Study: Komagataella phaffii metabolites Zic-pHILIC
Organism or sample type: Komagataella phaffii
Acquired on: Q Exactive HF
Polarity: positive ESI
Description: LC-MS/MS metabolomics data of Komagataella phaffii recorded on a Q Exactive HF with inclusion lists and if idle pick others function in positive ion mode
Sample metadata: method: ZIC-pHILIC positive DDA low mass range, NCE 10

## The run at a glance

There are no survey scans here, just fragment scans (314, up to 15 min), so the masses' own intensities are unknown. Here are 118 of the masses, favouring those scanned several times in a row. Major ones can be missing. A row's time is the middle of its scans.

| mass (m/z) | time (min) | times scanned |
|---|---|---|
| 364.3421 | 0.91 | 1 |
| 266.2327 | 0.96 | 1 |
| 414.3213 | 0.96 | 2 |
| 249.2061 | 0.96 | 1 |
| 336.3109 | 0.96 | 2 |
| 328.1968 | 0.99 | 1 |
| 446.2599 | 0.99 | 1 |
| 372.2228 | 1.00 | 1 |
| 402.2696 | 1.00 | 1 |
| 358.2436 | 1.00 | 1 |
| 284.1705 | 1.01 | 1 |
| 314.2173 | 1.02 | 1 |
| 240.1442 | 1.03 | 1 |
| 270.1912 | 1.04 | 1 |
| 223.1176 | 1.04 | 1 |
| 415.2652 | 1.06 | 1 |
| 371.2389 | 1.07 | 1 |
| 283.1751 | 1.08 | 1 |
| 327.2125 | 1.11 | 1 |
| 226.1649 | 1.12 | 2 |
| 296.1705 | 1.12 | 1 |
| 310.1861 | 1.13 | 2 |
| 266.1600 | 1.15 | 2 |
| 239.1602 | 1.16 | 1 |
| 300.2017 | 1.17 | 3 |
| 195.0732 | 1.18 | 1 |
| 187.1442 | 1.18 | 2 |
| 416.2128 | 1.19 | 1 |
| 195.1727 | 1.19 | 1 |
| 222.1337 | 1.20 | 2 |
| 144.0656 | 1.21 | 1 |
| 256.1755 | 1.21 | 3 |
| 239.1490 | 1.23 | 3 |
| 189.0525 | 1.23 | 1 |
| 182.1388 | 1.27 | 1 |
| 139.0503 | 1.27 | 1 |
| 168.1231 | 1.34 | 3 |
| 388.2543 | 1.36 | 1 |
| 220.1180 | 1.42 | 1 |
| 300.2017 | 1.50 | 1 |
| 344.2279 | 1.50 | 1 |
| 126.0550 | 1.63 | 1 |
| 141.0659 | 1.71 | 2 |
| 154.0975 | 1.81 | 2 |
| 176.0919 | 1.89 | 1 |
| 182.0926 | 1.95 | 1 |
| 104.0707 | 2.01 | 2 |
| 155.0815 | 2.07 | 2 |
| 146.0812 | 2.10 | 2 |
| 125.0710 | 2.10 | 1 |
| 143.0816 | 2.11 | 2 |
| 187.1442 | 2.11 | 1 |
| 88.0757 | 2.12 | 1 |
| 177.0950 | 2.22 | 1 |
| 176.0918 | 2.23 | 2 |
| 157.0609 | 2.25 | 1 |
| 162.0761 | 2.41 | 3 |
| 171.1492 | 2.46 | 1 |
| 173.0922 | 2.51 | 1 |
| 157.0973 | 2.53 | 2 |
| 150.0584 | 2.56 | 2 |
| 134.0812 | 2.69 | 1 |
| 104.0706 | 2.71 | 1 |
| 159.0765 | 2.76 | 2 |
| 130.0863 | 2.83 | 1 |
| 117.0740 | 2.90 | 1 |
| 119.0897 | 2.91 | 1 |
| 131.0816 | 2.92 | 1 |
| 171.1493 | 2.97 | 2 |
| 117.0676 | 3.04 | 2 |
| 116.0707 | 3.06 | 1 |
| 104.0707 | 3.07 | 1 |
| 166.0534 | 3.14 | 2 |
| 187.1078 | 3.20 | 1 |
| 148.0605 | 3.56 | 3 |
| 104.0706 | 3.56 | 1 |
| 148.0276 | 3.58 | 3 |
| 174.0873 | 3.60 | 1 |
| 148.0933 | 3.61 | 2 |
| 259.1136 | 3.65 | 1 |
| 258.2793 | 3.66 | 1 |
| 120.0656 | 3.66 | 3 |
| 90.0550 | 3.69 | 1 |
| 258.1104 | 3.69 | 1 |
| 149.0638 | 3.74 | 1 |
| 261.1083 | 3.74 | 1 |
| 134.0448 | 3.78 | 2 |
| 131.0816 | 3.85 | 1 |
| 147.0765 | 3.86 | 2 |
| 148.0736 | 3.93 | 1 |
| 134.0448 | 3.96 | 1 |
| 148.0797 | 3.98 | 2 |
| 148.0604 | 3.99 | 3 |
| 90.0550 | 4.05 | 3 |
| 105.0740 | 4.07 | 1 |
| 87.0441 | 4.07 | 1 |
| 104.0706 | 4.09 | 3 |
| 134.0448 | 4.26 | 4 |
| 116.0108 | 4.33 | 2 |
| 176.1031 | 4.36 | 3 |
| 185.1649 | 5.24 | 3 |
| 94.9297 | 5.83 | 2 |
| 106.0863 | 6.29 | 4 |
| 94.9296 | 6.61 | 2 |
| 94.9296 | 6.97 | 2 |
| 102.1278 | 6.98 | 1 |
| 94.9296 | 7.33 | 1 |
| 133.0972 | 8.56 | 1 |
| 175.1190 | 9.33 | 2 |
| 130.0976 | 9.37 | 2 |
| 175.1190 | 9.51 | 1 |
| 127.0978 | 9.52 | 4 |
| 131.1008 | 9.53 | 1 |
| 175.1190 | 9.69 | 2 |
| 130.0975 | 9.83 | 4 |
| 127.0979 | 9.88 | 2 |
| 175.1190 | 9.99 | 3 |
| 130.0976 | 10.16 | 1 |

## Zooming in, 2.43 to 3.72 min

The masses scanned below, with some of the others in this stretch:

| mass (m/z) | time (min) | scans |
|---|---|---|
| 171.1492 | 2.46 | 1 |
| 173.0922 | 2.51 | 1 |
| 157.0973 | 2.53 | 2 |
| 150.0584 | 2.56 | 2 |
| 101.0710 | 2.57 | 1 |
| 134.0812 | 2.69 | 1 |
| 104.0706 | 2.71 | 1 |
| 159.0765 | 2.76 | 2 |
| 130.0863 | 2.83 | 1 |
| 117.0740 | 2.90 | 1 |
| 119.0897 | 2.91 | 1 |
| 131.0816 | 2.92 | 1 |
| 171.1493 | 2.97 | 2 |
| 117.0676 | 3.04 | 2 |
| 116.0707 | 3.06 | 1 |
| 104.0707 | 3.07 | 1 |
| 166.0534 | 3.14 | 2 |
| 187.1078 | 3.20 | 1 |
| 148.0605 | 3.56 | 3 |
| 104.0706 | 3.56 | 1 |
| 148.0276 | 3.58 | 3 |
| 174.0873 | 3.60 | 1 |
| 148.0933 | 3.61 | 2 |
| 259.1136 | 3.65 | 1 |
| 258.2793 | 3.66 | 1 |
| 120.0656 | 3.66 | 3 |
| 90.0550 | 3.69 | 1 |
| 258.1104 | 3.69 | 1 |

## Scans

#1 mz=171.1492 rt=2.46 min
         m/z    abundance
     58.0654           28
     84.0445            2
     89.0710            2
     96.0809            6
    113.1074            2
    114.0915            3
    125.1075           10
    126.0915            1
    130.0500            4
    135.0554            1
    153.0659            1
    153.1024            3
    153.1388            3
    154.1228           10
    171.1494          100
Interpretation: C9H19N2O+; most likely C9H18N2O as [M+H]+. No structure assigned.
Annotated peaks: 58.0654 = C3H8N+ | 84.0445 = C4H6NO+ loss of C5H13N | 89.0710 = C3H9N2O+ loss of C6H10 | 96.0809 = C6H10N+ loss of C3H9NO | 113.1074 = C6H13N2+ loss of C3H6O | 114.0915 = C6H12NO+ loss of C3H7N | 125.1075 = C7H13N2+ loss of C2H6O | 126.0915 = C7H12NO+ loss of C2H7N | 153.1388 = C9H17N2+ loss of H2O | 154.1228 = C9H16NO+ loss of NH3 | 171.1494 = C9H19N2O+ precursor

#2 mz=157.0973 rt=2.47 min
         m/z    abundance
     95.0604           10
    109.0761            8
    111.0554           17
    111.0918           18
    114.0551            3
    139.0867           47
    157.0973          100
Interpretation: C7H13N2O2+; most likely C7H12N2O2 as [M+H]+. No structure assigned.
Chance of each structure for C7H12N2O2 [M+H]+: 13% Cn1cncc1CC(O)CO (in silico) | 87% not listed
Annotated peaks: 95.0604 = C5H7N2+ loss of C2H6O2 | 109.0761 = C6H9N2+ loss of CH4O2 | 111.0554 = C5H7N2O+ loss of C2H6O | 111.0918 = C6H11N2+ loss of CH2O2 | 114.0551 = C5H8NO2+ loss of C2H5N | 139.0867 = C7H11N2O+ loss of H2O | 157.0973 = C7H13N2O2+ precursor

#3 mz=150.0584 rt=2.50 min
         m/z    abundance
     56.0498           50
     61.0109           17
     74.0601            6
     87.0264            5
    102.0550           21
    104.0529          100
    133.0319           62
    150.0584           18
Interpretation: Level 2: Methionine | C5H11NO2S | [M+H]+ | C(CSC)C(N)C(=O)O A positional isomer or stereoisomer could give the same spectrum.
Annotated peaks: 56.0498 = C3H6N+ loss of C2H6O2S | 61.0109 = C2H5S+ loss of C3H7NO2 | 74.0601 = C3H8NO+ loss of C2H4OS | 87.0264 = C4H7S+ loss of CH5NO2 | 102.0550 = C4H8NO2+ loss of CH4S | 104.0529 = C4H10NS+ loss of CH2O2 | 133.0319 = C5H9O2S+ loss of NH3 | 150.0584 = C5H12NO2S+ precursor

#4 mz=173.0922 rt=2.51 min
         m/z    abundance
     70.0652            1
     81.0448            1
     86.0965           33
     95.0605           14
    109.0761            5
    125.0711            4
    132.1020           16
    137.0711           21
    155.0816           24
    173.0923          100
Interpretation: [M+H]+ of C7H12N2O3; best candidate, uncertain: 4-(1H-imidazol-5-yl)butane-1,2,3-triol, OCC(O)C(O)Cc1cnc[nH]1.
Chance of each structure for C7H12N2O3 [M+H]+: 57% 4-(1H-imidazol-5-yl)butane-1,2,3-triol, OCC(O)C(O)Cc1cnc[nH]1 | 43% not listed
Annotated peaks: 70.0652 = C4H8N+ | 81.0448 = C4H5N2+ loss of C3H8O3 | 86.0965 = C5H12N+ loss of C2HNO3 | 95.0605 = C5H7N2+ loss of C2H6O3 | 109.0761 = C6H9N2+ loss of CH2O2 + H2O | 125.0711 = C6H9N2O+ loss of CH4O2 | 137.0711 = C7H9N2O+ loss of 2 H2O | 155.0816 = C7H11N2O2+ loss of H2O | 173.0923 = C7H13N2O3+ precursor

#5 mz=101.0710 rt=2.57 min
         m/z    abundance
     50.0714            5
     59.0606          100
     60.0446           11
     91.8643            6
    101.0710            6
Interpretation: C4H9N2O+; most likely C4H8N2O as [M+H]+. No structure assigned.
Annotated peaks: 59.0606 = C2H7N2+ loss of C2H2O | 60.0446 = C2H6NO+ loss of C2H3N | 101.0710 = C4H9N2O+ precursor

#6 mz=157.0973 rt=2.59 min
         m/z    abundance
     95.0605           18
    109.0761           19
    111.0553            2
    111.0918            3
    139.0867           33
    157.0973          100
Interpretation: C7H13N2O2+; most likely C7H12N2O2 as [M+H]+. No structure assigned.
Chance of each structure for C7H12N2O2 [M+H]+: 12% Cn1cncc1CC(O)CO (in silico) | 3% Cc1[nH]cnc1CC(O)CO (in silico) | 3% Cn1cnc(CC(O)CO)c1 (in silico) | 82% not listed
Annotated peaks: 95.0605 = C5H7N2+ loss of C2H6O2 | 109.0761 = C6H9N2+ loss of CH4O2 | 111.0553 = C5H7N2O+ loss of C2H6O | 111.0918 = C6H11N2+ loss of CH2O2 | 139.0867 = C7H11N2O+ loss of H2O | 157.0973 = C7H13N2O2+ precursor

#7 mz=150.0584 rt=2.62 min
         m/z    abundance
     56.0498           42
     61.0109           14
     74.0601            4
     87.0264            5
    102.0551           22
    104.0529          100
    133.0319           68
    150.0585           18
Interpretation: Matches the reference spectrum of Methionine. Formula C5H11NO2S, ion [M+H]+, structure CSCCC(N)C(=O)O.
Annotated peaks: 56.0498 = C3H6N+ loss of C2H6O2S | 61.0109 = C2H5S+ loss of C3H7NO2 | 74.0601 = C3H8NO+ loss of C2H4OS | 87.0264 = C4H7S+ loss of CH5NO2 | 102.0551 = C4H8NO2+ loss of CH4S | 104.0529 = C4H10NS+ loss of CH2O2 | 133.0319 = C5H9O2S+ loss of NH3 | 150.0585 = C5H12NO2S+ precursor

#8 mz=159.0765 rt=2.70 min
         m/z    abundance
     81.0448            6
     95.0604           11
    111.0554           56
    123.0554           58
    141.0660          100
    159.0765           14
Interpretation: [M+H]+ of C6H10N2O3, probably 1-(1H-imidazol-4-yl)propane-1,2,3-triol, OCC(O)C(O)c1c[nH]cn1.
Chance of each structure for C6H10N2O3 [M+H]+: 75% 1-(1H-imidazol-4-yl)propane-1,2,3-triol, OCC(O)C(O)c1c[nH]cn1 | 25% not listed
Annotated peaks: 81.0448 = C4H5N2+ loss of C2H6O3 | 95.0604 = C5H7N2+ loss of CH2O2 + H2O | 111.0554 = C5H7N2O+ loss of CH4O2 | 123.0554 = C6H7N2O+ loss of 2 H2O | 141.0660 = C6H9N2O2+ loss of H2O | 159.0765 = C6H11N2O3+ precursor

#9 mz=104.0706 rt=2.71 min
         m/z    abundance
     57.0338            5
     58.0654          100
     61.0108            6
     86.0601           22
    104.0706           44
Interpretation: [M+H]+ of C4H9NO2; a weak lead is 3-aminoisobutanoic acid, CC(CN)C(=O)O or something close to it.
Chance of each structure for C4H9NO2 [M+H]+: 47% 3-aminoisobutanoic acid, CC(CN)C(=O)O | 53% not listed
Annotated peaks: 57.0338 = C3H5O+ loss of CH5NO | 58.0654 = C3H8N+ loss of CH2O2 | 86.0601 = C4H8NO+ loss of H2O | 104.0706 = C4H10NO2+ precursor

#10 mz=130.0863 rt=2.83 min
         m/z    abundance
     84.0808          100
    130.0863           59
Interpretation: C6H12NO2+; most likely C6H11NO2 as [M+H]+. No structure assigned.
Chance of each structure for C6H11NO2 [M+H]+: 11% cycloleucine, NC1(C(=O)O)CCCC1 | 4% Pipecolic acid, O=C(O)C1CCCCN1 | 85% not listed
Annotated peaks: 84.0808 = C5H10N+ loss of CH2O2 | 130.0863 = C6H12NO2+ precursor

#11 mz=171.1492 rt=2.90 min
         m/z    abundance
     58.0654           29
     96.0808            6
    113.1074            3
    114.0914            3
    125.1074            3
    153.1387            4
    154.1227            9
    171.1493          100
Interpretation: C9H19N2O+; most likely C9H18N2O as [M+H]+. No structure assigned.
Chance of each structure for C9H18N2O [M+H]+: 38% CC1(C)CC(=NO)CC(C)(C)N1 | 62% not listed
Annotated peaks: 58.0654 = C3H8N+ | 96.0808 = C6H10N+ loss of C3H9NO | 113.1074 = C6H13N2+ loss of C3H6O | 114.0914 = C6H12NO+ loss of C3H7N | 125.1074 = C7H13N2+ loss of C2H6O | 153.1387 = C9H17N2+ loss of H2O | 154.1227 = C9H16NO+ loss of NH3 | 171.1493 = C9H19N2O+ precursor

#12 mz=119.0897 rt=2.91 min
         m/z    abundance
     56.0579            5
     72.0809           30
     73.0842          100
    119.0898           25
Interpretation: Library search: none. No confident formula. Mass differences fit CH2O2 to 73.0842.

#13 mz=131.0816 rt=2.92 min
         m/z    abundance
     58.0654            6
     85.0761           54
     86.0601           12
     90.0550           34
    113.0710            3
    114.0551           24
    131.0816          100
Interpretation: The ion is C5H11N2O2+.
Annotated peaks: 58.0654 = C3H8N+ loss of C2H3NO2 | 85.0761 = C4H9N2+ loss of CH2O2 | 86.0601 = C4H8NO+ loss of CH3NO | 90.0550 = C3H8NO2+ loss of C2H3N | 113.0710 = C5H9N2O+ loss of H2O | 114.0551 = C5H8NO2+ loss of NH3 | 131.0816 = C5H11N2O2+ precursor

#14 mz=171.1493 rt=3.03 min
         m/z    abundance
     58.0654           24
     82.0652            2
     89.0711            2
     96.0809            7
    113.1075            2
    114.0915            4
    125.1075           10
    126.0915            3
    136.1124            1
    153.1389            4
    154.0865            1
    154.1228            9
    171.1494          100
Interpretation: C9H19N2O+; most likely C9H18N2O as [M+H]+. No structure assigned.
Annotated peaks: 58.0654 = C3H8N+ | 82.0652 = C5H8N+ loss of C4H11NO | 89.0711 = C3H9N2O+ loss of C6H10 | 96.0809 = C6H10N+ loss of C3H9NO | 113.1075 = C6H13N2+ loss of C3H6O | 114.0915 = C6H12NO+ loss of C3H7N | 125.1075 = C7H13N2+ loss of C2H6O | 126.0915 = C7H12NO+ loss of C2H7N | 136.1124 = C9H14N+ loss of H2O + NH3 | 153.1389 = C9H17N2+ loss of H2O | 154.1228 = C9H16NO+ loss of NH3 | 171.1494 = C9H19N2O+ precursor

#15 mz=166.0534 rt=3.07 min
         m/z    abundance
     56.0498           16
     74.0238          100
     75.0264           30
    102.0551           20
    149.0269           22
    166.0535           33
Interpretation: Putatively Methionine sulfoxide (C5H11NO3S, [M+H]+): CS(=O)CCC(N)C(=O)O A positional isomer or stereoisomer could give the same spectrum.
Annotated peaks: 56.0498 = C3H6N+ | 74.0238 = C2H4NO2+ loss of C3H8OS | 102.0551 = C4H8NO2+ (piece *CCC(N)C(=O)O) | 149.0269 = C5H9O3S+ loss of NH3 | 166.0535 = C5H12NO3S+ precursor

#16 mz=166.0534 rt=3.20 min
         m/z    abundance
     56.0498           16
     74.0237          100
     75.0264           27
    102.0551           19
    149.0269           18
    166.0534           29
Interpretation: C5H11NO3S, seen as [M+H]+. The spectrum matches Methionine sulfoxide, CS(=O)CCC(N)C(=O)O (MSI level 2). Isomers are not excluded.
Annotated peaks: 56.0498 = C3H6N+ | 74.0237 = C2H4NO2+ loss of C3H8OS | 102.0551 = C4H8NO2+ (piece *CCC(N)C(=O)O) | 149.0269 = C5H9O3S+ loss of NH3 | 166.0534 = C5H12NO3S+ precursor

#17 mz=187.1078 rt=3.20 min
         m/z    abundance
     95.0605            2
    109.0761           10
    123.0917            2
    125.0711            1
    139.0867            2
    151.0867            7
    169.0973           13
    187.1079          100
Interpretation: C8H15N2O3+; most likely C8H14N2O3 as [M+H]+. No structure assigned. Class: Azoles.
Annotated peaks: 95.0605 = C5H7N2+ loss of C3H8O3 | 109.0761 = C6H9N2+ loss of C2H6O3 | 123.0917 = C7H11N2+ loss of CH2O2 + H2O | 125.0711 = C6H9N2O+ loss of C2H6O2 | 139.0867 = C7H11N2O+ loss of CH4O2 | 151.0867 = C8H11N2O+ loss of 2 H2O | 169.0973 = C8H13N2O2+ loss of H2O | 187.1079 = C8H15N2O3+ precursor

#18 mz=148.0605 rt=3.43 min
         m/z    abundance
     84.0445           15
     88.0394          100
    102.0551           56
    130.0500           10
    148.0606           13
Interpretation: [M+H]+ of C5H9NO4; best candidate, uncertain: glutamic acid, NC(CCC(=O)O)C(=O)O. Class: Carboxylic acids and derivatives.
Chance of each structure for C5H9NO4 [M+H]+: 50% glutamic acid, NC(CCC(=O)O)C(=O)O | 8% CC(N)(CC(=O)O)C(=O)O | 7% 3-Aminopentanedioic acid, NC(CC(=O)O)CC(=O)O | 3% N-methyl-d-aspartic acid, CNC(CC(=O)O)C(=O)O | 32% not listed
Annotated peaks: 84.0445 = C4H6NO+ loss of CH2O2 + H2O | 88.0394 = C3H6NO2+ loss of C2H4O2 | 102.0551 = C4H8NO2+ loss of CH2O2 | 130.0500 = C5H8NO3+ loss of H2O | 148.0606 = C5H10NO4+ precursor

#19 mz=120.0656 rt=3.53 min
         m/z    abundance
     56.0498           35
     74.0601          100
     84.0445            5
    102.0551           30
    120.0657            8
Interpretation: C4H10NO3+; most likely C4H9NO3 as [M+H]+. No structure assigned. Class: Carboxylic acids and derivatives.
Chance of each structure for C4H9NO3 [M+H]+: 16% threonine, CC(O)C(N)C(=O)O | 84% not listed
Annotated peaks: 56.0498 = C3H6N+ loss of CH2O2 + H2O | 74.0601 = C3H8NO+ loss of CH2O2 | 84.0445 = C4H6NO+ loss of 2 H2O | 102.0551 = C4H8NO2+ loss of H2O | 120.0657 = C4H10NO3+ precursor

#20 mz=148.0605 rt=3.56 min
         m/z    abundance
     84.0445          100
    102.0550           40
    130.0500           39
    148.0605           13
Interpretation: glutamic acid, C5H9NO4, [M+H]+, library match (level 2). SMILES C(CC(N)C(=O)O)C(=O)O Regioisomers cannot be ruled out by MS2.
Annotated peaks: 84.0445 = C4H6NO+ loss of CH2O2 + H2O | 102.0550 = C4H8NO2+ loss of CH2O2 | 130.0500 = C5H8NO3+ loss of H2O | 148.0605 = C5H10NO4+ precursor

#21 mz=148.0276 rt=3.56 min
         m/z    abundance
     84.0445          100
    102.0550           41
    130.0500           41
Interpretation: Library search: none. No confident formula. Low-mass fragments fit 84.0445 C4H6NO+.

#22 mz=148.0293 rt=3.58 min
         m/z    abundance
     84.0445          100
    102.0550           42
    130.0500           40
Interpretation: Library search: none. No confident formula. Low-mass fragments fit 102.0550 C4H8NO2+, 84.0445 C4H6NO+.

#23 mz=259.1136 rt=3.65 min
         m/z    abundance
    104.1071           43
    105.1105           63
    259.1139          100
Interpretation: The ion is C8H21NO6P+. What was isolated is the M+1 isotope of that ion.

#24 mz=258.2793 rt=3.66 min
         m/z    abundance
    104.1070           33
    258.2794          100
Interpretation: The ion is C16H36NO+.
Annotated peaks: 104.1070 = C5H14NO+ | 258.2794 = C16H36NO+ precursor

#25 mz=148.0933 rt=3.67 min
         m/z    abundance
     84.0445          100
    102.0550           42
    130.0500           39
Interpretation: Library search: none. No confident formula.

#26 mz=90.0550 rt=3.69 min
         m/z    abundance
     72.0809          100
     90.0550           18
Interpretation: Best ion formula, uncertain: C3H8NO2+. Much of the strong signal is not assigned to this ion.

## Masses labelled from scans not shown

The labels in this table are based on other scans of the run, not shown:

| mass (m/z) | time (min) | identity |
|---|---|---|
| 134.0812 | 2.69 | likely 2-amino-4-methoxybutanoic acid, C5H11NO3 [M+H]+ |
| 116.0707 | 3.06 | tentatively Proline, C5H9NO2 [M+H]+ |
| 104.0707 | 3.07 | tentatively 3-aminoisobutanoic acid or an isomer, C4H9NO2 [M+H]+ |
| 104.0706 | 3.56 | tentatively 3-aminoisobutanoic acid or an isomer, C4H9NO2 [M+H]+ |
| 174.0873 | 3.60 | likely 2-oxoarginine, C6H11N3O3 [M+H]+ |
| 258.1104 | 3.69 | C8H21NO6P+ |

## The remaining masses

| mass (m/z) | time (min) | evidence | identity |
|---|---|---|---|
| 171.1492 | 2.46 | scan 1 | probably C9H18N2O [M+H]+ |
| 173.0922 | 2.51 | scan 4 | tentatively 4-(1H-imidazol-5-yl)butane-1,2,3-triol, C7H12N2O3 [M+H]+ |
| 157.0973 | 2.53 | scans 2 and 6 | probably C7H12N2O2 [M+H]+ |
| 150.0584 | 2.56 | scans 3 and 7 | putatively Methionine, C5H11NO2S [M+H]+ |
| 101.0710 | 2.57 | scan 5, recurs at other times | probably C4H8N2O [M+H]+ (perhaps background, or a peak's tail) |
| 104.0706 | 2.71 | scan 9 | tentatively 3-aminoisobutanoic acid or an isomer, C4H9NO2 [M+H]+ |
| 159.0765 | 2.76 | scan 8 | likely 1-(1H-imidazol-4-yl)propane-1,2,3-triol, C6H10N2O3 [M+H]+ |
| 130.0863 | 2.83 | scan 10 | probably C6H11NO2 [M+H]+ |
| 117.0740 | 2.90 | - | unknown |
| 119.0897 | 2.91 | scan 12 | unknown |
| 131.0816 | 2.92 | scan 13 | C5H11N2O2+ |
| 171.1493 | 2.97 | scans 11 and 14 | probably C9H18N2O [M+H]+ |
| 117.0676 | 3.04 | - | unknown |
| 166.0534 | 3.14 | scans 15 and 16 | putatively Methionine sulfoxide, C5H11NO3S [M+H]+ |
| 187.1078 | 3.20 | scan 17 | probably C8H14N2O3 [M+H]+ |
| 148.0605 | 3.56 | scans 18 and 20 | putatively glutamic acid, C5H9NO4 [M+H]+ |
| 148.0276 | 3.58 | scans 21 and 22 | unknown |
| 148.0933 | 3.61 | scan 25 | unknown |
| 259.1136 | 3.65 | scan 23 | perhaps an isotope peak of C8H21NO6P+ |
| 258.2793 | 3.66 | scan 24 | C16H36NO+ |
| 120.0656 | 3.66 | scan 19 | probably C4H9NO3 [M+H]+ |
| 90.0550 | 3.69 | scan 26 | tentatively C3H8NO2+ (the spectrum may be mixed) |